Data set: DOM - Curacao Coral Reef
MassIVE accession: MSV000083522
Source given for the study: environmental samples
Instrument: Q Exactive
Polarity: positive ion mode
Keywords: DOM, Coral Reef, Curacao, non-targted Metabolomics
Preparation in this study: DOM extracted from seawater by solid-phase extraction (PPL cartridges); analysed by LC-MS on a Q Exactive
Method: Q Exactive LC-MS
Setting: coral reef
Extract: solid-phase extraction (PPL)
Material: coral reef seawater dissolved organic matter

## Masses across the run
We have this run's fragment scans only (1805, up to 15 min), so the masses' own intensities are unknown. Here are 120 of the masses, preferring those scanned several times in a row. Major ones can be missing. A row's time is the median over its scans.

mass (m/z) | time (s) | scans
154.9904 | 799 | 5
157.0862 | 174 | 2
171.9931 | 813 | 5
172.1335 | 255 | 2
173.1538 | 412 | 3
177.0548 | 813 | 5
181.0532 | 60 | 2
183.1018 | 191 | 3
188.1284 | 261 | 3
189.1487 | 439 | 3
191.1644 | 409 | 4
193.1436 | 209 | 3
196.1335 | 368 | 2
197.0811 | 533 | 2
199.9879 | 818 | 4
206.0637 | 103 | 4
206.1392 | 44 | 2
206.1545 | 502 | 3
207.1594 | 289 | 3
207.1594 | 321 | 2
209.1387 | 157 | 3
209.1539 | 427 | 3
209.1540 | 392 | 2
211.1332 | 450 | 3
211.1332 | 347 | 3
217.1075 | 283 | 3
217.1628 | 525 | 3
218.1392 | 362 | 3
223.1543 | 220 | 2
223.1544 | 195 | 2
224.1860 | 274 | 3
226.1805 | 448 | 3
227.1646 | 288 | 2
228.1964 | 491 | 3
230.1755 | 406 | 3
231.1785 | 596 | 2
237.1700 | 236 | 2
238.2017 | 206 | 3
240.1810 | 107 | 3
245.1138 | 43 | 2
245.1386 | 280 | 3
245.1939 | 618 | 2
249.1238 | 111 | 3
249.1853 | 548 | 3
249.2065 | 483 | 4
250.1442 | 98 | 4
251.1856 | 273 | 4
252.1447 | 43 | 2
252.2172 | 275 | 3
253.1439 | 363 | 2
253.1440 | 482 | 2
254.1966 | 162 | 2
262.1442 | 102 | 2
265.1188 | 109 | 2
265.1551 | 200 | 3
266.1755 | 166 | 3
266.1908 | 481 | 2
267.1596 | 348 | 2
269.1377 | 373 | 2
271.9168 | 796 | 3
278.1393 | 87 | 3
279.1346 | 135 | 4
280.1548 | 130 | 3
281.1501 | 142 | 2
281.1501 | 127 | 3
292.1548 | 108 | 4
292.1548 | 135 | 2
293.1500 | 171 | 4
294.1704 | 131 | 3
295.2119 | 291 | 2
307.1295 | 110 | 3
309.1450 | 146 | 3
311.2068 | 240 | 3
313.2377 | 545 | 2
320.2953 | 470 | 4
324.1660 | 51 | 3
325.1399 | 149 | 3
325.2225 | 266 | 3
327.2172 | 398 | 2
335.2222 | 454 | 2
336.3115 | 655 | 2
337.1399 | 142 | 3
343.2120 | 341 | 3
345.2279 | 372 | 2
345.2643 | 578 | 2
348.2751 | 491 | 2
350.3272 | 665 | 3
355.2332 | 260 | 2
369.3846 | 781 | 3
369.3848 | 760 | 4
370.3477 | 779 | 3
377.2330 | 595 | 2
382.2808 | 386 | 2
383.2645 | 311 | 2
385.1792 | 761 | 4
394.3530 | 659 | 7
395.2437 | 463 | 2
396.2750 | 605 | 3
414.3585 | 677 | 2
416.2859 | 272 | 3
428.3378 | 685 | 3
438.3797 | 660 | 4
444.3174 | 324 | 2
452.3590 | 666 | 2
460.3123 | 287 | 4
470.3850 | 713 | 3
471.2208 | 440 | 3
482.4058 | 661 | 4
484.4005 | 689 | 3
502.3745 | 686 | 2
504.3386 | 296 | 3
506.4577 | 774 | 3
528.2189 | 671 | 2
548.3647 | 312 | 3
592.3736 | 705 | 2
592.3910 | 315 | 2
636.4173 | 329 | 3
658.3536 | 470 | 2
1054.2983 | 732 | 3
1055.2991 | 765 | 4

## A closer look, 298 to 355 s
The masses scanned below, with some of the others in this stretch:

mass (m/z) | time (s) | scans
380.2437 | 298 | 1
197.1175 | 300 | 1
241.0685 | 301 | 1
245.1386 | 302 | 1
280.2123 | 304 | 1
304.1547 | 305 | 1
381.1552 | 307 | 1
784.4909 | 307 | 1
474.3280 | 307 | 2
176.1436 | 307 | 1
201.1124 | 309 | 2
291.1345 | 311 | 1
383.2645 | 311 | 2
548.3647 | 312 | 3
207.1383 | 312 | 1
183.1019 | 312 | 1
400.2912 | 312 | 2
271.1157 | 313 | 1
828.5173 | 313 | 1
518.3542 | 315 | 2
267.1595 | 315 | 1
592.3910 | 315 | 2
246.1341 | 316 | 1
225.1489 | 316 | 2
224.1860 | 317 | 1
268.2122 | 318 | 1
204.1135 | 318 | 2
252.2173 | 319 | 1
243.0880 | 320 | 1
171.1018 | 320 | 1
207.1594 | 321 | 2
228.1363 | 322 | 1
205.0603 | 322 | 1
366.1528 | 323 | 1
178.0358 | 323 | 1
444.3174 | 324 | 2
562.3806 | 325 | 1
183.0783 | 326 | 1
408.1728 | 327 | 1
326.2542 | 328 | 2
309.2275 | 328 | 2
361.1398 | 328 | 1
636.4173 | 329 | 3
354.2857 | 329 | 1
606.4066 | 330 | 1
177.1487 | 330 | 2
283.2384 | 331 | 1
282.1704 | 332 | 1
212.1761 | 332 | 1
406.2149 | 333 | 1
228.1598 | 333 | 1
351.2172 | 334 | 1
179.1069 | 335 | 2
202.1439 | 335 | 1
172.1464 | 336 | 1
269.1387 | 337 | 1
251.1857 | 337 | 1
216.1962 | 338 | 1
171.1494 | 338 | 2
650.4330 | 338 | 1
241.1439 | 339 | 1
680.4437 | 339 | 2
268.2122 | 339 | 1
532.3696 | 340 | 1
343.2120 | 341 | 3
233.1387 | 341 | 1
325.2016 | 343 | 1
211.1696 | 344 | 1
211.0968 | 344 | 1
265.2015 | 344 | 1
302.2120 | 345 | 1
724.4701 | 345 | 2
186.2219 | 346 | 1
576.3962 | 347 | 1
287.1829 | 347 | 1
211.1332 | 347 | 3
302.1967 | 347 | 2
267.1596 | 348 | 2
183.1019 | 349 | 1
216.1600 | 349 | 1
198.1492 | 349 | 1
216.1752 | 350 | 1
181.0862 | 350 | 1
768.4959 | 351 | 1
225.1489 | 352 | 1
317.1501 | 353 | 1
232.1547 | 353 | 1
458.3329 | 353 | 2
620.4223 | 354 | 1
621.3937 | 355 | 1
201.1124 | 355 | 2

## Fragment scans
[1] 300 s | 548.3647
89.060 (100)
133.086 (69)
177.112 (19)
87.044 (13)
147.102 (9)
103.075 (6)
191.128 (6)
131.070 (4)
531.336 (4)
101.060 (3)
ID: Likely formula C24H50O12 ([M+NH4]+, ion C24H54NO12+). (p = 0.94). Likely class: Organooxygen compounds.
Peaks:
87.044: C4H7O2+
89.060: C4H9O2+
103.075: C5H11O2+
131.070: C6H11O3+
133.086: C6H13O3+
147.102: C7H15O3+
177.112: C8H17O4+
191.128: C9H19O4+
Candidates for C24H50O12 [M+NH4]+, with the chance of each:
CCOCCOCCOCCOCCOCCOCCOCCOCCOCCOCCOCCO (in silico): 13%
other: 87%

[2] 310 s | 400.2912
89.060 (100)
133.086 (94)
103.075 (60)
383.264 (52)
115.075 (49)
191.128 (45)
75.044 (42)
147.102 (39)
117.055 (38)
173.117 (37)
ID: Likely formula C18H38O8 ([M+NH4]+, ion C18H42NO8+). (p = 0.95). Likely class: Organooxygen compounds.
Peaks:
75.044: C3H7O2+
89.060: C4H9O2+
103.075: C5H11O2+
115.075: C6H11O2+
117.055: C5H9O3+
133.086: C6H13O3+
147.102: C7H15O3+
173.117: C9H17O3+
191.128: C9H19O4+
383.264: C18H39O8+

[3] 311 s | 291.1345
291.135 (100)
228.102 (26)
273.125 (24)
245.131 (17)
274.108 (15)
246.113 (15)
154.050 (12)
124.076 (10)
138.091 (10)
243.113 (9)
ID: Likely formula C15H18N2O4 ([M+H]+, ion C15H19N2O4+). (p = 0.78).
Peaks:
124.076: C7H10NO+
138.091: C8H12NO+
154.050: C7H8NO3+
228.102: C14H14NO2+
243.113: C14H15N2O2+
246.113: C14H16NO3+
273.125: C15H17N2O3+
274.108: C15H16NO4+
291.135: C15H19N2O4+ precursor

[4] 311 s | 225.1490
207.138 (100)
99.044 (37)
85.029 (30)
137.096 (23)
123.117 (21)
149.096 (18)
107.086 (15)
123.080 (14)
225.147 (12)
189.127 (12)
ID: Likely formula C13H20O3 ([M+H]+, ion C13H21O3+). (p = 0.90).
Peaks:
85.029: C4H5O2+
99.044: C5H7O2+
107.086: C8H11+
123.080: C8H11O+
123.117: C9H15+
137.096: C9H13O+
149.096: C10H13O+
189.127: C13H17O+
207.138: C13H19O2+
225.147: C13H21O3+ precursor

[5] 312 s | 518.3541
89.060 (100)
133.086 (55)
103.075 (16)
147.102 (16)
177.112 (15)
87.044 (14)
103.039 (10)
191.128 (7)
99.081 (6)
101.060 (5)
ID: Likely formula C23H48O11 ([M+NH4]+, ion C23H52NO11+). (p = 0.95). Likely class: Organooxygen compounds.
Peaks:
87.044: C4H7O2+
89.060: C4H9O2+
99.081: C6H11O+
101.060: C5H9O2+
103.039: C4H7O3+
103.075: C5H11O2+
133.086: C6H13O3+
147.102: C7H15O3+
177.112: C8H17O4+
191.128: C9H19O4+

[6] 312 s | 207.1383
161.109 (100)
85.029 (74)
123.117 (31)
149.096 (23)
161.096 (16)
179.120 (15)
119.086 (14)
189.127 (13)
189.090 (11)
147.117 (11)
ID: Comes out with scan 4, and together they fit one molecule, C13H20O3, as [M+H]+ there and [M+H-H2O]+ here. The ion is then C13H19O2+.
Peaks:
85.029: C4H5O2+
119.086: C9H11+
123.117: C9H15+
147.117: C11H15+
149.096: C10H13O+
161.096: C11H13O+
189.127: C13H17O+
Candidates for C13H18O2 [M+H]+, with the chance of each:
CC1=C(C(=O)C=CCO)C(C)(C)CC=C1: 16%
CC(=O)C=C(O)C1=C(C)C=CCC1(C)C: 9%
other: 75%

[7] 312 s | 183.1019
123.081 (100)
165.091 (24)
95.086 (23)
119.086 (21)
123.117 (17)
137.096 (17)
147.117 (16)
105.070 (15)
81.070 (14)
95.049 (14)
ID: Likely formula C10H14O3 ([M+H]+, ion C10H15O3+). (p = 0.86).
Peaks:
81.070: C6H9+
95.049: C6H7O+
95.086: C7H11+
105.070: C8H9+
119.086: C9H11+
123.081: C8H11O+
137.096: C9H13O+
165.091: C10H13O2+

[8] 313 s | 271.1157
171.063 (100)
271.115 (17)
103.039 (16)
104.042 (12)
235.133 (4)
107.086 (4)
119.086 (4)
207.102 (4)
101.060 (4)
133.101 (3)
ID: Likely formula C11H20O6 ([M+Na]+, ion C11H20NaO6+). (p = 0.77).
Peaks:
103.039: C4H7O3+
171.063: C6H12NaO4+
271.115: C11H20NaO6+ precursor

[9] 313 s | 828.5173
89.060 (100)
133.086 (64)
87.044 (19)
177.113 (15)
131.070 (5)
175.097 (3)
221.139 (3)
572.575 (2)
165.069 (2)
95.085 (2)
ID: Likely OCCOCCOCCOCCOCCOCCOCCOCCOCCOCCOCCOCCOCCOCCOCCOCCOCCOCCO (C36H74O19, [M+NH4]+). (p = 0.70). Likely class: Organooxygen compounds.
Peaks:
87.044: C4H7O2+
89.060: C4H9O2+ from *CCOCCO
131.070: C6H11O3+
133.086: C6H13O3+ from *CCOCCOCCO
177.113: C8H17O4+ from *CCOCCOCCOCCO
Candidates for C36H74O19 [M+NH4]+, with the chance of each:
OCCOCCOCCOCCOCCOCCOCCOCCOCCOCCOCCOCCOCCOCCOCCOCCOCCOCCO: 70%
other: 30%

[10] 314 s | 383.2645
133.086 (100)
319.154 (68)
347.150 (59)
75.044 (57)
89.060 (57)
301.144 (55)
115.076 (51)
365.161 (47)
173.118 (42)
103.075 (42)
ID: Elutes with scan 2, and the two masses fit one molecule, C18H38O8, as [M+NH4]+ there and [M+H]+ here. That would make the ion C18H39O8+.
Peaks:
75.044: C3H7O2+
89.060: C4H9O2+
103.075: C5H11O2+
115.076: C6H11O2+
133.086: C6H13O3+
173.118: C9H17O3+

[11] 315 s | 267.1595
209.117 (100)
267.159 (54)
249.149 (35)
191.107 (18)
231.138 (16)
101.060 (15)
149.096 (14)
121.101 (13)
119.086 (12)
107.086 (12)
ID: The ion is C15H23O4+. (p = 1.00).
Peaks:
101.060: C5H9O2+
107.086: C8H11+
119.086: C9H11+
121.101: C9H13+
149.096: C10H13O+
191.107: C12H15O2+
209.117: C12H17O3+
231.138: C15H19O2+
249.149: C15H21O3+
267.159: C15H23O4+ precursor

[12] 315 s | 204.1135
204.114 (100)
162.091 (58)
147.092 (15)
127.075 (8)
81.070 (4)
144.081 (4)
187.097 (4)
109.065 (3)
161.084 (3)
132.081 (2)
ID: Likely formula C11H13N3O ([M+H]+, ion C11H14N3O+). (p = 0.76).
Peaks:
81.070: C6H9+
109.065: C7H9O+
132.081: C9H10N+
144.081: C10H10N+
147.092: C9H11N2+
162.091: C10H12NO+
204.114: C11H14N3O+ precursor
Candidates for C11H13N3O [M+H]+, with the chance of each:
Cc1nc2onc(N)c2c2c1CCCC2: 13%
other: 87%

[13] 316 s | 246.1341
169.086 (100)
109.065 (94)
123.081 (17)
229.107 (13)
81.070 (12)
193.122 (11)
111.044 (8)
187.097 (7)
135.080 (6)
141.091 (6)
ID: Likely formula C11H16O5 ([M+NH4]+, ion C11H20NO5+). (p = 0.99).
Peaks:
81.070: C6H9+
109.065: C7H9O+
111.044: C6H7O2+
123.081: C8H11O+
135.080: C9H11O+
141.091: C8H13O2+
169.086: C9H13O3+
187.097: C9H15O4+
229.107: C11H17O5+

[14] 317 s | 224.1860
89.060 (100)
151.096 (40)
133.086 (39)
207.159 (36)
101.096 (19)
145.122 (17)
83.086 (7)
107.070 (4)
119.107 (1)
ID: [M+NH4]+ of C10H22O4: Triethylene glycol monobutyl ether, CCCCOCCOCCOCCO. (p = 0.96).
Peaks:
83.086: C6H11+
89.060: C4H9O2+ from *CCOCCO
101.096: C6H13O+ from *CCOCCCC
145.122: C8H17O2+ from *CCOCCOCCCC
151.096: C6H15O4+ from *OCCOCCOCCO
207.159: C10H23O4+
Candidates for C10H22O4 [M+NH4]+, with the chance of each:
Triethylene glycol monobutyl ether, CCCCOCCOCCOCCO: 96%
other: 4%

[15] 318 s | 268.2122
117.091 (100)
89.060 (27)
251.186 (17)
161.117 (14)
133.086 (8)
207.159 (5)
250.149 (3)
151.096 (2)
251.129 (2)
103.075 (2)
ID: Likely formula C12H26O5 ([M+NH4]+, ion C12H30NO5+). (p = 0.98). Likely class: Organooxygen compounds.
Peaks:
89.060: C4H9O2+
117.091: C6H13O2+
133.086: C6H13O3+
207.159: C10H23O4+
251.186: C12H27O5+
Candidates for C12H26O5 [M+NH4]+, with the chance of each:
3,6,9,12,15-Pentaoxaheptadecane, CCOCCOCCOCCOCCOCC: 27%
other: 73%

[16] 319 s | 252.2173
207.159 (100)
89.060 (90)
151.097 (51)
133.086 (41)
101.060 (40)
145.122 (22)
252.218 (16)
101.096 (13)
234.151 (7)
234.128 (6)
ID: Likely formula C12H26O4 ([M+NH4]+, ion C12H30NO4+). (p = 0.94).
Peaks:
89.060: C4H9O2+
101.060: C5H9O2+
101.096: C6H13O+
133.086: C6H13O3+
151.097: C6H15O4+
207.159: C10H23O4+
252.218: C12H30NO4+ precursor

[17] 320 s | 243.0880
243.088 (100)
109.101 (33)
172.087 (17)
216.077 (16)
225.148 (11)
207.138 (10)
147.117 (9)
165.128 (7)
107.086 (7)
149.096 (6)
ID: The ion is C12H11N4O2+.

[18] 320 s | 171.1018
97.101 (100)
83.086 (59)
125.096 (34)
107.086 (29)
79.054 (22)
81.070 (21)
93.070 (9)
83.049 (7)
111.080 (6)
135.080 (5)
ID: The ion is C9H15O3+. (p = 1.00).
Peaks:
79.054: C6H7+
81.070: C6H9+
83.049: C5H7O+
83.086: C6H11+
93.070: C7H9+
97.101: C7H13+
107.086: C8H11+
111.080: C7H11O+
125.096: C8H13O+
135.080: C9H11O+

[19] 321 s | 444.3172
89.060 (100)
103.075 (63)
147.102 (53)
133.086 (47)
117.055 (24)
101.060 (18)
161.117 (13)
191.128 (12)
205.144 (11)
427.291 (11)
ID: Likely formula C20H42O9 ([M+NH4]+, ion C20H46NO9+). (p = 0.90).
Peaks:
89.060: C4H9O2+
101.060: C5H9O2+
103.075: C5H11O2+
117.055: C5H9O3+
133.086: C6H13O3+
147.102: C7H15O3+
161.117: C8H17O3+
191.128: C9H19O4+
205.144: C10H21O4+
427.291: C20H43O9+

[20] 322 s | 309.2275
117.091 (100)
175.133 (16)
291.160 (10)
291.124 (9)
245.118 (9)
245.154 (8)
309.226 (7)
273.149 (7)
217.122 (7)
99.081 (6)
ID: Ion formula probably C15H33O6+. (p = 0.72).
Peaks:
99.081: C6H11O+
117.091: C6H13O2+
175.133: C9H19O3+
309.226: C15H33O6+ precursor
Candidates for C15H32O6 [M+H]+, with the chance of each:
PPG (5), CC(O)COC(C)COC(C)COC(C)COC(C)CO: 18%
CC(O)COC(C)COCC(C)OCC(C)OCC(C)O: 5%
other: 77%

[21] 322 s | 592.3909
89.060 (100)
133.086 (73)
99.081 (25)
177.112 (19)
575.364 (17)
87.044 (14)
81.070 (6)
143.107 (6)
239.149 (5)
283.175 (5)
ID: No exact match. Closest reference: dodecaethylene glycol, OCCOCCOCCOCCOCCOCCOCCOCCOCCOCCOCCOCCO ([M+NH4]+ 564.3590), shifted by +28.0313 (+C2H4). Likely C26H54O13, observed as [M+NH4]+. The link is tentative.
Peaks:
87.044: C4H7O2+
89.060: C4H9O2+
133.086: C6H13O3+
177.112: C8H17O4+
575.364: C26H55O13+

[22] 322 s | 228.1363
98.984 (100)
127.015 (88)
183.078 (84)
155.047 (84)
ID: Likely formula C8H19O4P ([M+NH4]+, ion C8H23NO4P+). (p = 0.97). Likely class: Organic phosphoric acids and derivatives.
Peaks:
98.984: H4O4P+
127.015: C2H8O4P+
155.047: C4H12O4P+
183.078: C6H16O4P+
Candidates for C8H19O4P [M+NH4]+, with the chance of each:
butyl diethyl phosphate, CCCCOP(=O)(OCC)OCC: 40%
diethyl 2-methylpropyl phosphate, CCOP(=O)(OCC)OCC(C)C: 3%
other: 57%

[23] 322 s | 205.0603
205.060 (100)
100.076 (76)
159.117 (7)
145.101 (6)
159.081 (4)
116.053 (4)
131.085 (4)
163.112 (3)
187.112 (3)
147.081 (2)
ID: The ion is C6H15NaO4P+. Another ion of the same compound would help confirm this.

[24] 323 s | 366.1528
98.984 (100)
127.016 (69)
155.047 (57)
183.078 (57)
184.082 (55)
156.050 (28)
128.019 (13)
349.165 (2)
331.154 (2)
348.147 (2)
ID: Ion formula probably C12H31O8P2+. What was isolated is the M+1 isotope of that ion. (p = 0.88)

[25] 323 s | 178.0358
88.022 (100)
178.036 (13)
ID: Likely formula C6H11NOS2 ([M+H]+, ion C6H12NOS2+). A better scan would help confirm this. (p = 0.87).
Peaks:
88.022: C3H6NS+
178.036: C6H12NOS2+ precursor

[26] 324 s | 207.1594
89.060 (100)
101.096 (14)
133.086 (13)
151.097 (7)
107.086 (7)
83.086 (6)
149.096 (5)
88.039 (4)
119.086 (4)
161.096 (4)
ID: Appears at about the same time as scan 14, and the two masses fit one molecule, C10H22O4, as [M+NH4]+ there and [M+H]+ here. [M+H]+ of C10H22O4; probably Triethylene glycol monobutyl ether, CCCCOCCOCCOCCO or a near isomer. (p = 0.73). Likely class: Organooxygen compounds.
Peaks:
83.086: C6H11+
89.060: C4H9O2+
101.096: C6H13O+
107.086: C8H11+
119.086: C9H11+
133.086: C6H13O3+
151.097: C6H15O4+
Candidates for C10H22O4 [M+H]+, with the chance of each:
Triethylene glycol monobutyl ether, CCCCOCCOCCOCCO: 27%
other: 73%

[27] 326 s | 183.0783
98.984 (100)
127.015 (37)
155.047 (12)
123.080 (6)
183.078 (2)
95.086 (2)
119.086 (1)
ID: [M+H]+ of C6H15O4P; probably Triethyl phosphate, CCOP(=O)(OCC)OCC or a near isomer. (p = 0.76).
Peaks:
98.984: H4O4P+
127.015: C2H8O4P+
155.047: C4H12O4P+
183.078: C6H16O4P+ precursor
Candidates for C6H15O4P [M+H]+, with the chance of each:
Triethyl phosphate, CCOP(=O)(OCC)OCC: 49%
other: 51%

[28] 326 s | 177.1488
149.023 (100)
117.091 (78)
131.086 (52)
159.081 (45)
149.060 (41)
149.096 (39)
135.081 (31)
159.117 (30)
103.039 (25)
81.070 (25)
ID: Likely formula C9H20O3 ([M+H]+, ion C9H21O3+).

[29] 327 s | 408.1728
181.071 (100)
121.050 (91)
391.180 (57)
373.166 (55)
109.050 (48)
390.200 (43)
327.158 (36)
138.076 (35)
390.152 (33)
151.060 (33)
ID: Fragments with one fitting formula: 151.060 C5H11O5+, 121.050 C4H9O4+, 109.050 C3H9O4+. No formula scored well. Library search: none.

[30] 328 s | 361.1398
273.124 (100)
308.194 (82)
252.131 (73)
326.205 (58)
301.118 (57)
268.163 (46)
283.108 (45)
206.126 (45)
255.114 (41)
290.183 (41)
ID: Precursor loses C2H4O2 to 301.118. No formula scored well. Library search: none.

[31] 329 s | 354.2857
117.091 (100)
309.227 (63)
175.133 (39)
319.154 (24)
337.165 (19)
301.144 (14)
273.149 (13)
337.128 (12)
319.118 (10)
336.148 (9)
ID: Likely formula C17H36O6 ([M+NH4]+, ion C17H40NO6+). A better scan would help confirm this. (p = 0.82).
Peaks:
117.091: C6H13O2+
175.133: C9H19O3+
309.227: C15H33O6+

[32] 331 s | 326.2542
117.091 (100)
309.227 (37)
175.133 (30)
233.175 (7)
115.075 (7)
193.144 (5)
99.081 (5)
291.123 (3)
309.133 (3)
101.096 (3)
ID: Tentatively PPG (5), CC(O)COC(C)COC(C)COC(C)COC(C)CO or a related isomer (C15H32O6, [M+NH4]+). (p = 0.57). Likely class: Organooxygen compounds.
Peaks:
99.081: C6H11O+
115.075: C6H11O2+
117.091: C6H13O2+
175.133: C9H19O3+
193.144: C9H21O4+
233.175: C12H25O4+
309.227: C15H33O6+
Candidates for C15H32O6 [M+NH4]+, with the chance of each:
PPG (5), CC(O)COC(C)COC(C)COC(C)COC(C)CO: 33%
OCCCOCCCOCCCOCCCOCCCO: 22%
CC(O)COCC(C)OCC(C)OCC(C)OCC(C)O (in silico): 6%
CC(O)COC(C)COCC(C)OCC(C)OCC(C)O: 4%
CC(O)COCC(C)OC(C)COCC(C)OC(C)CO: 3%
other: 32%

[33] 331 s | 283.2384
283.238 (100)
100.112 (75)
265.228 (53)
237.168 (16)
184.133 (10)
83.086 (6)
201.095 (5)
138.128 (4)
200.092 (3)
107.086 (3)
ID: The ion is C16H31N2O2+. A better scan would help confirm this. (p = 0.97).
Peaks:
83.086: C6H11+
100.112: C6H14N+
107.086: C8H11+
138.128: C9H16N+
184.133: C10H18NO2+
265.228: C16H29N2O+
283.238: C16H31N2O2+ precursor

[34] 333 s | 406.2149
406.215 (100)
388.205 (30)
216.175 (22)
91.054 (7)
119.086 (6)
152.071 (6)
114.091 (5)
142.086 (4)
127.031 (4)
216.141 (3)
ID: Tentatively halichlorine, CC1C=CC(O)C=C(Cl)CCOC(=O)C2=CCC3CCCC4(CCCC14)N3C2 or a related isomer (C23H32ClNO3, [M+H]+). (p = 0.51).
Peaks:
91.054: C7H7+
114.091: C6H12NO+
119.086: C9H11+
127.031: C7H8Cl+
142.086: C7H12NO2+
152.071: C8H10NO2+
216.175: C15H22N+
388.205: C23H31ClNO2+
406.215: C23H33ClNO3+ precursor
Candidates for C23H32ClNO3 [M+H]+, with the chance of each:
halichlorine, CC1C=CC(O)C=C(Cl)CCOC(=O)C2=CCC3CCCC4(CCCC14)N3C2: 27%
other: 73%

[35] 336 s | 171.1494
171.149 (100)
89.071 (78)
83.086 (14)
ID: Likely formula C9H18N2O ([M+H]+, ion C9H19N2O+). (p = 0.93).
Peaks:
83.086: C6H11+
89.071: C3H9N2O+
171.149: C9H19N2O+ precursor
Candidates for C9H18N2O [M+H]+, with the chance of each:
2-amino-N-cyclohexylpropanamide, CC(N)C(=O)NC1CCCCC1: 8%
2-(methylamino)-N-(1-methylcyclopentyl)acetamide, CNCC(=O)NC1(C)CCCC1: 4%
1-Cyclohexyl-3-ethylurea, CCNC(=O)NC1CCCCC1: 4%
other: 84%

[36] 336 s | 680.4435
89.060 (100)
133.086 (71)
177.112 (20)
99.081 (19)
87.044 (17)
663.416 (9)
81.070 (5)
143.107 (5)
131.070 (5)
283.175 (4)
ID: Likely formula C30H62O15 ([M+NH4]+, ion C30H66NO15+). (p = 0.86).
Peaks:
81.070: C6H9+
87.044: C4H7O2+
89.060: C4H9O2+
99.081: C6H11O+
131.070: C6H11O3+
133.086: C6H13O3+
143.107: C8H15O2+
177.112: C8H17O4+
283.175: C12H27O7+
663.416: C30H63O15+
Candidates for C30H62O15 [M+NH4]+, with the chance of each:
CCOCCOCCOCCOCCOCCOCCOCCOCCOCCOCCOCCOCCOCCOCCO: 43%
OCCOCCOCCOCCOCCOCCOCCCCOCCOCCOCCOCCOCCOCCOCCO: 17%
other: 40%

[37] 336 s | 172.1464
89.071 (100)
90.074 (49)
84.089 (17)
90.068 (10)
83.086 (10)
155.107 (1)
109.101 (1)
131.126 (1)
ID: Fragments with one fitting formula: 89.071 C3H9N2O+, 83.086 C6H11+. No formula scored well. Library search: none.

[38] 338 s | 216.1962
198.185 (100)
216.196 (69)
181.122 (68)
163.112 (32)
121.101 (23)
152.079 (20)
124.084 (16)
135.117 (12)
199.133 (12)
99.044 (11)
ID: Likely formula C12H25NO2 ([M+H]+, ion C12H26NO2+).

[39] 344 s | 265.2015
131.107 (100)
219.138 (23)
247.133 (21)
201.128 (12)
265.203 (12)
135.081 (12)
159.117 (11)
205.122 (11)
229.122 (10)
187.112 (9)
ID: Ion formula probably C13H29O5+. The call may need more than this one scan. (p = 0.62).
Peaks:
131.107: C7H15O2+
135.081: C9H11O+
265.203: C13H29O5+ precursor
Candidates for C13H28O5 [M+H]+, with the chance of each:
1-[2-[2-(2-butoxyethoxy)ethoxy]ethoxy]propan-2-ol, CCCCOCCOCCOCCOCC(C)O: 12%
3-[2-[2-(2-butoxyethoxy)ethoxy]ethoxy]propan-1-ol, CCCCOCCOCCOCCOCCCO (in silico): 3%
other: 85%

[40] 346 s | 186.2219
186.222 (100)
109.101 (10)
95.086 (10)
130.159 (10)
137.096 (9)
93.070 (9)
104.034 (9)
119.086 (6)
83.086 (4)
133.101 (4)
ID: Ion formula probably C12H28N+.

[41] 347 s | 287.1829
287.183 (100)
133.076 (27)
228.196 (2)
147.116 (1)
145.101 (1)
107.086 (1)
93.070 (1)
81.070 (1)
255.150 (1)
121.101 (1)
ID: Fragments with one fitting formula: 133.076 C8H9N2+. Tentative formulas, best first: C11H23N6O3+, score 0.85. Top candidate: [M+H]+ of C11H22N6O3. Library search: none.

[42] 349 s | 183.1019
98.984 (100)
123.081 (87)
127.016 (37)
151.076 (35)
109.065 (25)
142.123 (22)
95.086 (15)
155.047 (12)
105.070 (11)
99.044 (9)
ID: The ion is C10H15O3+. (p = 0.99).
Peaks:
95.086: C7H11+
99.044: C5H7O2+
105.070: C8H9+
109.065: C7H9O+
123.081: C8H11O+
151.076: C9H11O2+

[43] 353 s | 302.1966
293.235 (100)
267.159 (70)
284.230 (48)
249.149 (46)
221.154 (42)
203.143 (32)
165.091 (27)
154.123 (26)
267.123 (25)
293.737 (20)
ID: Ion formula probably C15H28NO5+. (p = 0.89).
Peaks:
154.123: C9H16NO+
165.091: C10H13O2+
203.143: C14H19O+
221.154: C14H21O2+
249.149: C15H21O3+
267.159: C15H23O4+

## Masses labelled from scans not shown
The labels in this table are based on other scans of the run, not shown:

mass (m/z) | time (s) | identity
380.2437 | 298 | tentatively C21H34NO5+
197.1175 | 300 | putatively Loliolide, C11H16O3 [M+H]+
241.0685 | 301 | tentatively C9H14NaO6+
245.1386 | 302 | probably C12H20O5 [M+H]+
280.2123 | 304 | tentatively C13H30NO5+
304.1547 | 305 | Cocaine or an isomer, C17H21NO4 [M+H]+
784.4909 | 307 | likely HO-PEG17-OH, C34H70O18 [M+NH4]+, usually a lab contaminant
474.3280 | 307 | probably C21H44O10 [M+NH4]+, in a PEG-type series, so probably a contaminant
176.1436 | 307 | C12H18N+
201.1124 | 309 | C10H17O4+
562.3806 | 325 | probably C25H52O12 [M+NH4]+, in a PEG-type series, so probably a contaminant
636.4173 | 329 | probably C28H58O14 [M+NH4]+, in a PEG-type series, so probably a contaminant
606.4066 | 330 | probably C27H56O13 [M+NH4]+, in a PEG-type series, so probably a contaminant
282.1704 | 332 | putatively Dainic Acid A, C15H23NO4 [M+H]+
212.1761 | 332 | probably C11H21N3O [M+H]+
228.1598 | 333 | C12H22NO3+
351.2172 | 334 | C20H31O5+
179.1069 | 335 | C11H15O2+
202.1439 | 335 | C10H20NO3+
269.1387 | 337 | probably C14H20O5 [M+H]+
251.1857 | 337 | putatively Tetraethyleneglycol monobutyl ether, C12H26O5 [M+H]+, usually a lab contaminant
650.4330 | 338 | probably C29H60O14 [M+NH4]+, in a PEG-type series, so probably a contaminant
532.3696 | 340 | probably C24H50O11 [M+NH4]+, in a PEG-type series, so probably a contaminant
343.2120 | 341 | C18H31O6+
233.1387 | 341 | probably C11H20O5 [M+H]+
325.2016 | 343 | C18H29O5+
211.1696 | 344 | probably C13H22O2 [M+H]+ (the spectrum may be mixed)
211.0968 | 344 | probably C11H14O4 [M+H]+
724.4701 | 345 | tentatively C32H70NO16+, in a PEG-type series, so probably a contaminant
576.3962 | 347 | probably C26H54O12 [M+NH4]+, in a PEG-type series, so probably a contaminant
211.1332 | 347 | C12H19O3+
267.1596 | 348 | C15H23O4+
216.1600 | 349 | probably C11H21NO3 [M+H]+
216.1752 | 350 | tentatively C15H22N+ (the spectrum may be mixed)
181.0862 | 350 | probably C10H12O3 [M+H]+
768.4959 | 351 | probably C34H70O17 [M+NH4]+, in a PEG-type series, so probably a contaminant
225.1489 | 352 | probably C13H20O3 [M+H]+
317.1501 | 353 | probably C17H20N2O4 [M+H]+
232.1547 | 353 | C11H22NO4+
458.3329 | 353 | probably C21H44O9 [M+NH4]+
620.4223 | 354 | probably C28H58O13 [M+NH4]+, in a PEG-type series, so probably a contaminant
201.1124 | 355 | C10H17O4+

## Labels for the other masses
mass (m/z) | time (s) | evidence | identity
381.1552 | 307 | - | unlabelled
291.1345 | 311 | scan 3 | probably C15H18N2O4 [M+H]+
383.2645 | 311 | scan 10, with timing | probably [M+H]+ of the molecule that gives 400.2912 (C18H38O8), in a PEG-type series, so probably a contaminant
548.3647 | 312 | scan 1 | probably C24H50O12 [M+NH4]+, in a PEG-type series, so probably a contaminant
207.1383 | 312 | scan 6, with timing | probably [M+H-H2O]+ of the molecule that gives 225.1489 (C13H20O3)
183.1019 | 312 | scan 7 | probably C10H14O3 [M+H]+
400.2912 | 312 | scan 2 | probably C18H38O8 [M+NH4]+, in a PEG-type series, so probably a contaminant
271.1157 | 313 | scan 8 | probably C11H20O6 [M+Na]+
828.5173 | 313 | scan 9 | likely OCCOCCOCCOCCOCCOCCOCCOCCOCCOCCOCCOCCOCCOCCOCCOCCOCCOCCO, C36H74O19 [M+NH4]+, usually a lab contaminant
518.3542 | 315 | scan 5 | probably C23H48O11 [M+NH4]+, in a PEG-type series, so probably a contaminant
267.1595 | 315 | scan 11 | C15H23O4+
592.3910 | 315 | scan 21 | probably C26H54O13 [M+NH4]+, in a PEG-type series, so probably a contaminant
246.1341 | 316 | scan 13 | probably C11H16O5 [M+NH4]+
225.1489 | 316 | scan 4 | probably C13H20O3 [M+H]+
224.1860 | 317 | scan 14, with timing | probably [M+NH4]+ of the molecule that gives 207.1594 (likely Triethylene glycol monobutyl ether or an isomer), usually a lab contaminant
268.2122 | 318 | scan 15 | probably C12H26O5 [M+NH4]+
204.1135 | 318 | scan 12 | probably C11H13N3O [M+H]+
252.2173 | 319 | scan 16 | probably C12H26O4 [M+NH4]+
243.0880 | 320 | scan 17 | probably C12H11N4O2+
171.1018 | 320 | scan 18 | C9H15O3+
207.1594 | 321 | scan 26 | likely Triethylene glycol monobutyl ether or an isomer, C10H22O4 [M+H]+, usually a lab contaminant
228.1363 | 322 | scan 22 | probably C8H19O4P [M+NH4]+
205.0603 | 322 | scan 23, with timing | probably [M+Na]+ of the molecule that gives 183.0783 (likely Triethyl phosphate or an isomer), usually a lab contaminant
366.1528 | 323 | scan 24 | perhaps an isotope peak of C12H31O8P2+
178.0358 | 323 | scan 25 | probably C6H11NOS2 [M+H]+
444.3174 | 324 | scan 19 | probably C20H42O9 [M+NH4]+, in a PEG-type series, so probably a contaminant
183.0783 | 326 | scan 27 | likely Triethyl phosphate or an isomer, C6H15O4P [M+H]+, usually a lab contaminant
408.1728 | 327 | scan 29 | unlabelled
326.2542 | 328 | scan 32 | tentatively PPG (5) or an isomer, C15H32O6 [M+NH4]+, usually a lab contaminant
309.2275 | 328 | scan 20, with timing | probably [M+H]+ of the molecule that gives 326.2542 (tentatively PPG (5) or an isomer), usually a lab contaminant
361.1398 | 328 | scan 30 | unlabelled
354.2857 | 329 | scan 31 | probably C17H36O6 [M+NH4]+
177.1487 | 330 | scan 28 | probably C9H20O3 [M+H]+
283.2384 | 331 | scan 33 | probably C16H31N2O2+
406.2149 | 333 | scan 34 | tentatively halichlorine or an isomer, C23H32ClNO3 [M+H]+
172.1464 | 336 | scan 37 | unlabelled
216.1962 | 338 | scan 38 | probably C12H25NO2 [M+H]+
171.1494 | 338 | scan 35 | probably C9H18N2O [M+H]+
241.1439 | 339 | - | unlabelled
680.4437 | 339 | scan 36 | probably C30H62O15 [M+NH4]+, in a PEG-type series, so probably a contaminant
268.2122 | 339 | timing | probably [M+NH4]+ of the molecule that gives 251.1857 (putatively Tetraethyleneglycol monobutyl ether), usually a lab contaminant
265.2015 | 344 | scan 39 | tentatively C13H29O5+
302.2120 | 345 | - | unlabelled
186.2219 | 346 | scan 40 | tentatively C12H28N+
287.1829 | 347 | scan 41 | unlabelled
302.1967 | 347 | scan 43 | tentatively C15H28NO5+
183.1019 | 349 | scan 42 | C10H15O3+
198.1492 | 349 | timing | probably [M+H-H2O]+ of the molecule that gives 216.1600 (C11H21NO3)
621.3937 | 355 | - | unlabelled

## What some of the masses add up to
- At 312 s, 2 masses probably come from one molecule, C18H38O8, in a PEG-type series, so probably a contaminant: 400.2912 [M+NH4]+ and 383.2645 [M+H]+.
- At 316 s, 2 masses probably come from one molecule, C13H20O3: 225.1489 [M+H]+ and 207.1383 [M+H-H2O]+.
- At 321 s, 2 masses probably come from one molecule, likely Triethylene glycol monobutyl ether or an isomer (C10H22O4), usually a lab contaminant: 207.1594 [M+H]+ and 224.1860 [M+NH4]+.
- At 326 s, 2 masses probably come from one molecule, likely Triethyl phosphate or an isomer (C6H15O4P), usually a lab contaminant: 183.0783 [M+H]+ and 205.0603 [M+Na]+.
- At 328 s, 2 masses probably come from one molecule, tentatively PPG (5) or an isomer (C15H32O6), usually a lab contaminant: 326.2542 [M+NH4]+ and 309.2275 [M+H]+.
- At 337 s, 2 masses probably come from one molecule, putatively Tetraethyleneglycol monobutyl ether (C12H26O5), usually a lab contaminant: 251.1857 [M+H]+ and 268.2122 [M+NH4]+.
- At 349 s, 2 masses probably come from one molecule, C11H21NO3: 216.1600 [M+H]+ and 198.1492 [M+H-H2O]+.